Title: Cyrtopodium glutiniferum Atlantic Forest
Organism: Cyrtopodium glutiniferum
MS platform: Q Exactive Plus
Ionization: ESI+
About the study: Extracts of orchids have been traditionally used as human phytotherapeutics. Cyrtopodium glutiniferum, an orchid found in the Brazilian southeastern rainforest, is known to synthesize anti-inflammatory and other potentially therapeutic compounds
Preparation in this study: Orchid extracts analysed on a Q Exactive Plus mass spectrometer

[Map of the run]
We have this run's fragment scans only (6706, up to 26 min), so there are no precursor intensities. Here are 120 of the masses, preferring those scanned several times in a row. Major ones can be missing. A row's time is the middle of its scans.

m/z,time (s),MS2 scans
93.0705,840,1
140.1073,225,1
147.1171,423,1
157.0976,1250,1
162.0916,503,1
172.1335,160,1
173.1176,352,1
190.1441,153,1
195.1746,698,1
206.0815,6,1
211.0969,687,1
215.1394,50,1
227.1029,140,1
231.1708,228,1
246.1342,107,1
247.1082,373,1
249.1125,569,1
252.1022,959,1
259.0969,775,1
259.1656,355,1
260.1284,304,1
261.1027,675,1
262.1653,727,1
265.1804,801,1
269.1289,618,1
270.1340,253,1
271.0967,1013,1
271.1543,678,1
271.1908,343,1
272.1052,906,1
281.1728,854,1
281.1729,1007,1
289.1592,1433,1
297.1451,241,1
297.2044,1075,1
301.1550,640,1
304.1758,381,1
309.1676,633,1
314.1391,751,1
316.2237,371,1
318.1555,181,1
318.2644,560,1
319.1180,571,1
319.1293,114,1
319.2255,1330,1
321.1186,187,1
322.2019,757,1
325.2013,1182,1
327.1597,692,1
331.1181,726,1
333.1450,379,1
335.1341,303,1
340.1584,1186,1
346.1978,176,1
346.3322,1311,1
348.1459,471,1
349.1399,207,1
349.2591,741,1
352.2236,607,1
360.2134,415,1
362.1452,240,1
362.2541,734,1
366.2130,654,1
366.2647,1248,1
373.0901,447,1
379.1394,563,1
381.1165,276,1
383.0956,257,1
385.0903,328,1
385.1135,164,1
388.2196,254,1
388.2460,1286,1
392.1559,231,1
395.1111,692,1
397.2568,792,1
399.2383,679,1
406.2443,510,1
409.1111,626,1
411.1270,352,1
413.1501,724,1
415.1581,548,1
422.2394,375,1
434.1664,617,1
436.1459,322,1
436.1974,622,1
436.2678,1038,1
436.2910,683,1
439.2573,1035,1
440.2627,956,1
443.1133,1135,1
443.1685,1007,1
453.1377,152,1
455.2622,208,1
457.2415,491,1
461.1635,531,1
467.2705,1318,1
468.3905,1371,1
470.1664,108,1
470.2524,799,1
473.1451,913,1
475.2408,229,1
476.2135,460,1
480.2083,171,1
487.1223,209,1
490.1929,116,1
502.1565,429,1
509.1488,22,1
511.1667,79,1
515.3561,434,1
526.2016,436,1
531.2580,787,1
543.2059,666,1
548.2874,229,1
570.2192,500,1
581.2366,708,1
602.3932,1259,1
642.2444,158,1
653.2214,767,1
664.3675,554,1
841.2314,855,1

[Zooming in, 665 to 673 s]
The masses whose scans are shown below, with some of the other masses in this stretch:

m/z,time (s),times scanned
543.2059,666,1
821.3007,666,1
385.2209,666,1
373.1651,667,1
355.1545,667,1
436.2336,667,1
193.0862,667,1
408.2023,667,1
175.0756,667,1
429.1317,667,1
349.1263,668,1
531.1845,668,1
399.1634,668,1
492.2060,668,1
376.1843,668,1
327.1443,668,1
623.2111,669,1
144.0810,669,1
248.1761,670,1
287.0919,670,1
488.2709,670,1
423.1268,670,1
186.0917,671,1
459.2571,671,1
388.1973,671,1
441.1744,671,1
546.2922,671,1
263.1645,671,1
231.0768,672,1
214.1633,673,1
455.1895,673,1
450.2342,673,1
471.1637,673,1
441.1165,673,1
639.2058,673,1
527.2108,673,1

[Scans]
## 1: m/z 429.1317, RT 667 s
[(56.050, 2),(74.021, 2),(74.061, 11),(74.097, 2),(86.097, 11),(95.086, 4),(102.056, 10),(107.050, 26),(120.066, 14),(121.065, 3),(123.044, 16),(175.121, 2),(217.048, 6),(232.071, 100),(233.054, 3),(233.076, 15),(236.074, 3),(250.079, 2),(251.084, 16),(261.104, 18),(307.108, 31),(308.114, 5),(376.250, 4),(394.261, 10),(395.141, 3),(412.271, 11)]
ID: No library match. No confident formula. Fragments with one fitting formula: 123.044 C7H7O2+, 120.066 C4H10NO3+, 107.050 C7H7O+, 102.056 C4H8NO2+, 86.097 C5H12N+.

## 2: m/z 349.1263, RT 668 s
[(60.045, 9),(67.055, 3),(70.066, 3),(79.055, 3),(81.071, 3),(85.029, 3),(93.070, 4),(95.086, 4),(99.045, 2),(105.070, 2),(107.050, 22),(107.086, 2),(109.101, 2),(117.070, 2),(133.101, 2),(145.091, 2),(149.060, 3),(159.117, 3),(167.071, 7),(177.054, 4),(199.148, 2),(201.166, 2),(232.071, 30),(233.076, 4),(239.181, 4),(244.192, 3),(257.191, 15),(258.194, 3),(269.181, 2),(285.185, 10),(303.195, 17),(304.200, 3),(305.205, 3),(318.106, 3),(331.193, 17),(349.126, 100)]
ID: Composition C16H22NaO7+; not identified further. This scan alone may not settle the call.

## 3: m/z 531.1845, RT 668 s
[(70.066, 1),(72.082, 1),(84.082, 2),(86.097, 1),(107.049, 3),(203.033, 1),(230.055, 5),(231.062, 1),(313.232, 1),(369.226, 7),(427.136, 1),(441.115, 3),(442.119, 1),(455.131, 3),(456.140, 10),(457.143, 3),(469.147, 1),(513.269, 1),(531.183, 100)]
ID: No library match. No confident formula. Fragments with one fitting formula: 107.049 C7H7O+, 86.097 C5H12N+, 70.066 C4H8N+.

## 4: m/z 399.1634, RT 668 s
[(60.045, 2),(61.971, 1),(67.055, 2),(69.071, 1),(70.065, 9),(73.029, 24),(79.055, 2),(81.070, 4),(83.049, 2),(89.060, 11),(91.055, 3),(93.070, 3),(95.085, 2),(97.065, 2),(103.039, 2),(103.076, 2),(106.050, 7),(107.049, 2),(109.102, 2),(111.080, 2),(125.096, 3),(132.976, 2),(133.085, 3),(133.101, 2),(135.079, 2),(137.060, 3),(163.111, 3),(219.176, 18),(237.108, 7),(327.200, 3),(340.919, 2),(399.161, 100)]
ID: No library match. No confident formula. Fragments with one fitting formula: 109.102 C8H13+, 103.076 C5H11O2+, 97.065 C6H9O+, 93.070 C7H9+, 91.055 C7H7+, 89.060 C4H9O2+, 83.049 C5H7O+, 81.070 C6H9+, 79.055 C6H7+, 73.029 C3H5O2+, 70.065 C4H8N+, 69.071 C5H9+, 67.055 C5H7+, 60.045 C2H6NO+. Often a marker: 89.060 (polyethylene glycol unit), 70.065 (proline immonium); isomers are possible.

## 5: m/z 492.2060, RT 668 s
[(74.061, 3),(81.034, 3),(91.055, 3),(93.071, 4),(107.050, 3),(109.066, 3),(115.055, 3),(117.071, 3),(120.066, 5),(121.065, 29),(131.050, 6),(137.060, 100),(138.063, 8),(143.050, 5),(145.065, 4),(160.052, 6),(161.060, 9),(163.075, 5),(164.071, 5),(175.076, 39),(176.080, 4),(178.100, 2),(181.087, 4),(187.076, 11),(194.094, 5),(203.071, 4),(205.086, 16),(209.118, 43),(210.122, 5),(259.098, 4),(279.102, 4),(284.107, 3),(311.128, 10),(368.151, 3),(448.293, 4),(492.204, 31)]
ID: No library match. No confident formula. Fragments with one fitting formula: 121.065 C8H9O+, 120.066 C4H10NO3+.

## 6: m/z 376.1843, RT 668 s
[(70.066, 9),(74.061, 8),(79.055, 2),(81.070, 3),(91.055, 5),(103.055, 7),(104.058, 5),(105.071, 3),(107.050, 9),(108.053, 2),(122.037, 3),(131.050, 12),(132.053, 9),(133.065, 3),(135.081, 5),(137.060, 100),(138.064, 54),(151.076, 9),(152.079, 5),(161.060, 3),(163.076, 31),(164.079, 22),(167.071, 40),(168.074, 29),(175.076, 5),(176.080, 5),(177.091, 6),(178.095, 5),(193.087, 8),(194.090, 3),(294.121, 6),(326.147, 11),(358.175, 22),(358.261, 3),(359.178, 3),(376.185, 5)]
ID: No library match. No confident formula. Losses from the precursor: H2O to 358.175. Fragments with one fitting formula: 151.076 C9H11O2+, 107.050 C7H7O+, 103.055 C8H7+, 74.061 C3H8NO+, 70.066 C4H8N+.

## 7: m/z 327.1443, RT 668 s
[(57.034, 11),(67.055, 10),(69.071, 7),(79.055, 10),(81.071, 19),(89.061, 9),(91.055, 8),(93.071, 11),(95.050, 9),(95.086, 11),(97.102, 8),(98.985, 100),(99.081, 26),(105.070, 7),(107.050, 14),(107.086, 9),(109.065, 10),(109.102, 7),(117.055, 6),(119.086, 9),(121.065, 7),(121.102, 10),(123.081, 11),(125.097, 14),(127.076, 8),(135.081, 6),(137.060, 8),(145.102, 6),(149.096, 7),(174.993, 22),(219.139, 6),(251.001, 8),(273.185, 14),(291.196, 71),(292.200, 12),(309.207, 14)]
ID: Tentative composition C16H23O7+. This ion alone may not settle the call. Some main peaks are unassigned, so the spectrum may be mixed.

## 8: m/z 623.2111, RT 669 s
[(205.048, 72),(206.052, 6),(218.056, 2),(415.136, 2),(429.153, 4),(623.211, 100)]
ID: Likely formula C31H36O12 ([M+Na]+, ion C31H36NaO12+). Confidence 0.89.
Peak assignments:
  623.211 precursor
  429.153 C21H26NaO8+
  205.048 C9H10NaO4+

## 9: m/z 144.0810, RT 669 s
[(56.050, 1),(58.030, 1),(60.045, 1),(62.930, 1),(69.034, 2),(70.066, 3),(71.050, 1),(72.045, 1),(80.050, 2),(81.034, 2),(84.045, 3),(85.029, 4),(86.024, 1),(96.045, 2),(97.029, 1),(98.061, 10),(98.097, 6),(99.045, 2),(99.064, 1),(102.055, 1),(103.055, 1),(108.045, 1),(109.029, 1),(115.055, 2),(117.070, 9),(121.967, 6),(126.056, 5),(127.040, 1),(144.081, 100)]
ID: Tentative composition C10H10N+.

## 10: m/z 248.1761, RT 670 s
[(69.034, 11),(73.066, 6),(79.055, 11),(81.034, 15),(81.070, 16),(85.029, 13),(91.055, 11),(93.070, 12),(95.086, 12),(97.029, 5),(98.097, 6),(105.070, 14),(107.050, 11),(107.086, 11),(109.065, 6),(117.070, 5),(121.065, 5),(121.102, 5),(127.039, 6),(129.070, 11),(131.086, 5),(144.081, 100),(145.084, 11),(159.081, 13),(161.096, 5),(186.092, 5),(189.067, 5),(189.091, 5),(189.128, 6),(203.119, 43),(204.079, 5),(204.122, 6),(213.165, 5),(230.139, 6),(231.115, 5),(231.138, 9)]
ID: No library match. Tentative formulas, best first: C14H22N3O+, score 0.60. The first would be C14H21N3O as [M+H]+. Assuming C14H22N3O+: fragments: 203.119 C12H15N2O+, 189.128 C13H17O+, 161.096 C11H13O+, 159.081 C11H11O+, 144.081 C10H10N+, 131.086 C10H11+, 129.070 C10H9+, 121.102 C9H13+, 121.065 C8H9O+, 117.070 C9H9+, 109.065 C7H9O+, 107.086 C8H11+, 107.050 C7H7O+, 105.070 C8H9+, 98.097 C6H12N+, 95.086 C7H11+, 93.070 C7H9+, 91.055 C7H7+, 81.070 C6H9+, 81.034 C5H5O+, 79.055 C6H7+, 73.066 C4H9O+, 69.034 C4H5O+. Losses from the precursor: C2H7N to 203.119.

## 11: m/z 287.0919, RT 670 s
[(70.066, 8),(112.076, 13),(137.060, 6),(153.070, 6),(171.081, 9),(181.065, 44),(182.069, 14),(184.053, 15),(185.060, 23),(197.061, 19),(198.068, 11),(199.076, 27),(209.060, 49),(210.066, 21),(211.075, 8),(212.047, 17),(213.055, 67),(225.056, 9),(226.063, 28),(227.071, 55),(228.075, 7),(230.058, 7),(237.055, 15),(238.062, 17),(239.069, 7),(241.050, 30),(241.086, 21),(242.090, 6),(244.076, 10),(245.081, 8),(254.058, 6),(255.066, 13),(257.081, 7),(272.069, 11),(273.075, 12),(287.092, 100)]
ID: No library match. No confident formula. Losses from the precursor: CH4O to 255.066, CH2O2 to 241.086, C2H6O to 241.050, C2H4O2 to 227.071. Fragments with one fitting formula: 112.076 C6H10NO+, 70.066 C4H8N+.

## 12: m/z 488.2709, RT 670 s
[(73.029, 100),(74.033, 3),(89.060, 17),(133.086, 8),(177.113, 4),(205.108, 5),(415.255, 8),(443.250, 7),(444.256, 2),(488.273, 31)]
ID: Tentative composition C20H42NO12+. Confidence 0.59.
Peak assignments:
  488.273 precursor
  443.250 C19H39O11+ (loss of CH3NO)
  415.255 C18H39O10+ (loss of C2H3NO2)
  205.108 C9H17O5+
  133.086 C6H13O3+
  89.060 C4H9O2+
  73.029 C3H5O2+
Ranked candidates for C20H38O12 [M+NH4]+:
  O=COCCOCCOCCOCCOCCOCCOCCOCCOCCOC=O (in silico) (0.12)
  O=C(O)CCOCCOCCOCCOCCOCCOCCOCCOCCC(=O)O (0.07)
  none of these (0.81)

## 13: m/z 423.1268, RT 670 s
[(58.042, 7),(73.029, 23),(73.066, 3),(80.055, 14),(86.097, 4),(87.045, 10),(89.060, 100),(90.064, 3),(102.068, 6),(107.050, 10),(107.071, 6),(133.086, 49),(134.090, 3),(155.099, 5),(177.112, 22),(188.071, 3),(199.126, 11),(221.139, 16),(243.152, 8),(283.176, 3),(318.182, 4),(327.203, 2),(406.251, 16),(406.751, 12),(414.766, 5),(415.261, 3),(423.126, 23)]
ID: Tentative composition C18H24NaO10+. This ion alone may not settle the call. Confidence 0.70.
Peak assignments:
  423.126 precursor
  221.139 C10H21O5+
  177.112 C8H17O4+
  133.086 C6H13O3+
  107.071 C4H11O3+
  107.050 C7H7O+
  89.060 C4H9O2+
  87.045 C4H7O2+
  73.029 C3H5O2+

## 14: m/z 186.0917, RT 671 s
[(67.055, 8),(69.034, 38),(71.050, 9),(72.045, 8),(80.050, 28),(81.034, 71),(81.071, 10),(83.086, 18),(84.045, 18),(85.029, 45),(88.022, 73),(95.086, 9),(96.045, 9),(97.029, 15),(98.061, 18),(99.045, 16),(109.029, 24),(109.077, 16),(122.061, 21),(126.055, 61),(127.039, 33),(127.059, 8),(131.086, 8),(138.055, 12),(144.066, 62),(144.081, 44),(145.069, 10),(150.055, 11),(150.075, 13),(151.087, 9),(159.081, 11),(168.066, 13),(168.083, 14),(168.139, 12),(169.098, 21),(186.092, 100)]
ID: Tentative composition C12H12NO+.

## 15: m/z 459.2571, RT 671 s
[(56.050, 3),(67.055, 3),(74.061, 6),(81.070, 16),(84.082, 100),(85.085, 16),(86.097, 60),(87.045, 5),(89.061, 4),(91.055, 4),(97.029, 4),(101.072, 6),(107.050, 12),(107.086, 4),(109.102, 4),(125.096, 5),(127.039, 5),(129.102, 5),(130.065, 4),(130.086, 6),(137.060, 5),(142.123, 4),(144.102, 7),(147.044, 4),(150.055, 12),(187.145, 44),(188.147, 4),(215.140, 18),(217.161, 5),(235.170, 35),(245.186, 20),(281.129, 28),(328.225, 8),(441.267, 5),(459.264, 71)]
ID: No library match. No confident formula. Fragments with one fitting formula: 144.102 C7H14NO2+, 127.039 C6H7O3+, 107.050 C7H7O+, 101.072 C4H9N2O+, 86.097 C5H12N+, 84.082 C5H10N+, 81.070 C6H9+, 74.061 C3H8NO+. Often a marker: 86.097 (leucine or isoleucine immonium), 84.082 (lysine or pipecolate immonium); isomers are possible.

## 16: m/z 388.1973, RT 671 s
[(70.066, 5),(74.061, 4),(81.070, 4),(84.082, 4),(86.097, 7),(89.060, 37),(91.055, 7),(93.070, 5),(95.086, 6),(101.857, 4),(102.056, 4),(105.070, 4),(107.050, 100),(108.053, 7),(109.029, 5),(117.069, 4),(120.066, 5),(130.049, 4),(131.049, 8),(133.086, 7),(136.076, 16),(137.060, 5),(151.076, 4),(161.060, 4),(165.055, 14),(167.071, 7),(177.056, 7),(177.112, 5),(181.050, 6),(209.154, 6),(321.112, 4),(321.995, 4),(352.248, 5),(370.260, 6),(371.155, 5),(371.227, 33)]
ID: Likely formula C18H26O8 ([M+NH4]+, ion C18H30NO8+). Confidence 0.78.
Peak assignments:
  209.154 C13H21O2+
  181.050 C9H9O4+
  177.112 C8H17O4+
  177.056 C10H9O3+
  167.071 C9H11O3+
  165.055 C9H9O3+
  161.060 C10H9O2+
  137.060 C8H9O2+
  133.086 C6H13O3+
  131.049 C9H7O+
  109.029 C6H5O2+
  107.050 C7H7O+
  95.086 C7H11+
  93.070 C7H9+
  91.055 C7H7+
  89.060 C4H9O2+
  81.070 C6H9+

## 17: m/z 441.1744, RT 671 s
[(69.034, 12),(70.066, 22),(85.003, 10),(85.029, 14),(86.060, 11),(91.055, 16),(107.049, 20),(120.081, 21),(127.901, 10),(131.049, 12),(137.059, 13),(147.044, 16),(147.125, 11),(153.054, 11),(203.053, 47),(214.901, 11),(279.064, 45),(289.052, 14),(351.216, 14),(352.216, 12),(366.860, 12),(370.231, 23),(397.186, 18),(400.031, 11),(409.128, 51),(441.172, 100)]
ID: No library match. No confident formula. Losses from the precursor: CO2 to 397.186. Fragments with one fitting formula: 107.049 C7H7O+, 91.055 C7H7+, 86.060 C4H8NO+, 85.029 C4H5O2+, 70.066 C4H8N+, 69.034 C4H5O+. Often a marker: 91.055 (benzyl or tropylium), 70.066 (proline immonium); isomers are possible.

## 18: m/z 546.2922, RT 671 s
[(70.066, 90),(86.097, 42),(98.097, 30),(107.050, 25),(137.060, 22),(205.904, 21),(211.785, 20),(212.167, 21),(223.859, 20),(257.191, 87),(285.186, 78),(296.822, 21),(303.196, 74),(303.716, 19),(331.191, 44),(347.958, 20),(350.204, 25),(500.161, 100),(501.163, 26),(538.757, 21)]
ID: Tentative composition C26H44NO11+.

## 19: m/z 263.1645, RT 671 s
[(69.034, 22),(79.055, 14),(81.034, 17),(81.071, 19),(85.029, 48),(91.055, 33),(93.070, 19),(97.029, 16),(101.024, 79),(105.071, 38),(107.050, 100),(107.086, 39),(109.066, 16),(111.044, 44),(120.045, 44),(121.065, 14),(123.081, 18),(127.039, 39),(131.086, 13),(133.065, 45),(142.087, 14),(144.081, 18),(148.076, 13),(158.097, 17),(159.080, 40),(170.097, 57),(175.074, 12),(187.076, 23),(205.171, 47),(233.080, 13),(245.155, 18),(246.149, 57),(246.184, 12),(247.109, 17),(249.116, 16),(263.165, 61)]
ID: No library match. No confident formula. Losses from the precursor: H2O to 245.155. Fragments with one fitting formula: 133.065 C9H9O+, 127.039 C6H7O3+, 123.081 C8H11O+, 121.065 C8H9O+, 111.044 C6H7O2+, 109.066 C7H9O+, 107.086 C8H11+, 107.050 C7H7O+, 105.071 C8H9+, 101.024 C4H5O3+, 97.029 C5H5O2+, 93.070 C7H9+, 91.055 C7H7+, 85.029 C4H5O2+, 81.071 C6H9+, 81.034 C5H5O+, 79.055 C6H7+, 69.034 C4H5O+. Often a marker: 91.055 (benzyl or tropylium); isomers are possible.

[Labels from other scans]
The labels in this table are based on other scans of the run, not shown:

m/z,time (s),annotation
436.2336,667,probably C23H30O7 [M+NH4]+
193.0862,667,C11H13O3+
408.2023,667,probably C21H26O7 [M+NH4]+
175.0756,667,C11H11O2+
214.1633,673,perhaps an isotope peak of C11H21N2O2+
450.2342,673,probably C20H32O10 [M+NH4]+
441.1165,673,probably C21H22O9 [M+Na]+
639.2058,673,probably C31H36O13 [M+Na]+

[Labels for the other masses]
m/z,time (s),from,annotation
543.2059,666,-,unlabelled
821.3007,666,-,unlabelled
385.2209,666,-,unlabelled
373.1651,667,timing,probably [M+H-H2O]+ of the molecule that gives 408.2023 (C21H26O7)
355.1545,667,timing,probably [M+H-2H2O]+ of the molecule that gives 408.2023 (C21H26O7)
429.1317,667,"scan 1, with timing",probably [M+K]+ of the molecule that gives 408.2023 (C21H26O7)
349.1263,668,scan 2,probably C16H22NaO7+
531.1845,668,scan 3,unlabelled
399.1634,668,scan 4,unlabelled
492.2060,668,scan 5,unlabelled
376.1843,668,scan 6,unlabelled
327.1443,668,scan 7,tentatively C16H23O7+ (the spectrum may be mixed)
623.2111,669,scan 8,probably C31H36O12 [M+Na]+
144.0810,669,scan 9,tentatively C10H10N+
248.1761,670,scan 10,unlabelled
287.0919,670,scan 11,unlabelled
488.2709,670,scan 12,tentatively C20H42NO12+
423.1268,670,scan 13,tentatively C18H24NaO10+
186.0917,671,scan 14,tentatively C12H12NO+
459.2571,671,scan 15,unlabelled
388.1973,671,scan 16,probably C18H26O8 [M+NH4]+
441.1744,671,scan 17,unlabelled
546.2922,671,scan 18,tentatively C26H44NO11+
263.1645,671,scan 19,unlabelled
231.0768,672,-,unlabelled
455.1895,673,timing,probably [M+Na]+ of the molecule that gives 450.2342 (C20H32O10)
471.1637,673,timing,probably [M+K]+ of the molecule that gives 450.2342 (C20H32O10)
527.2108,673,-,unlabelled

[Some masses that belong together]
- At 667 s, 4 masses probably come from one molecule, C21H26O7: 408.2023 [M+NH4]+, 429.1317 [M+K]+, 373.1651 [M+H-H2O]+ and 355.1545 [M+H-2H2O]+.
- At 673 s, 3 masses probably come from one molecule, C20H32O10: 450.2342 [M+NH4]+, 455.1895 [M+Na]+ and 471.1637 [M+K]+.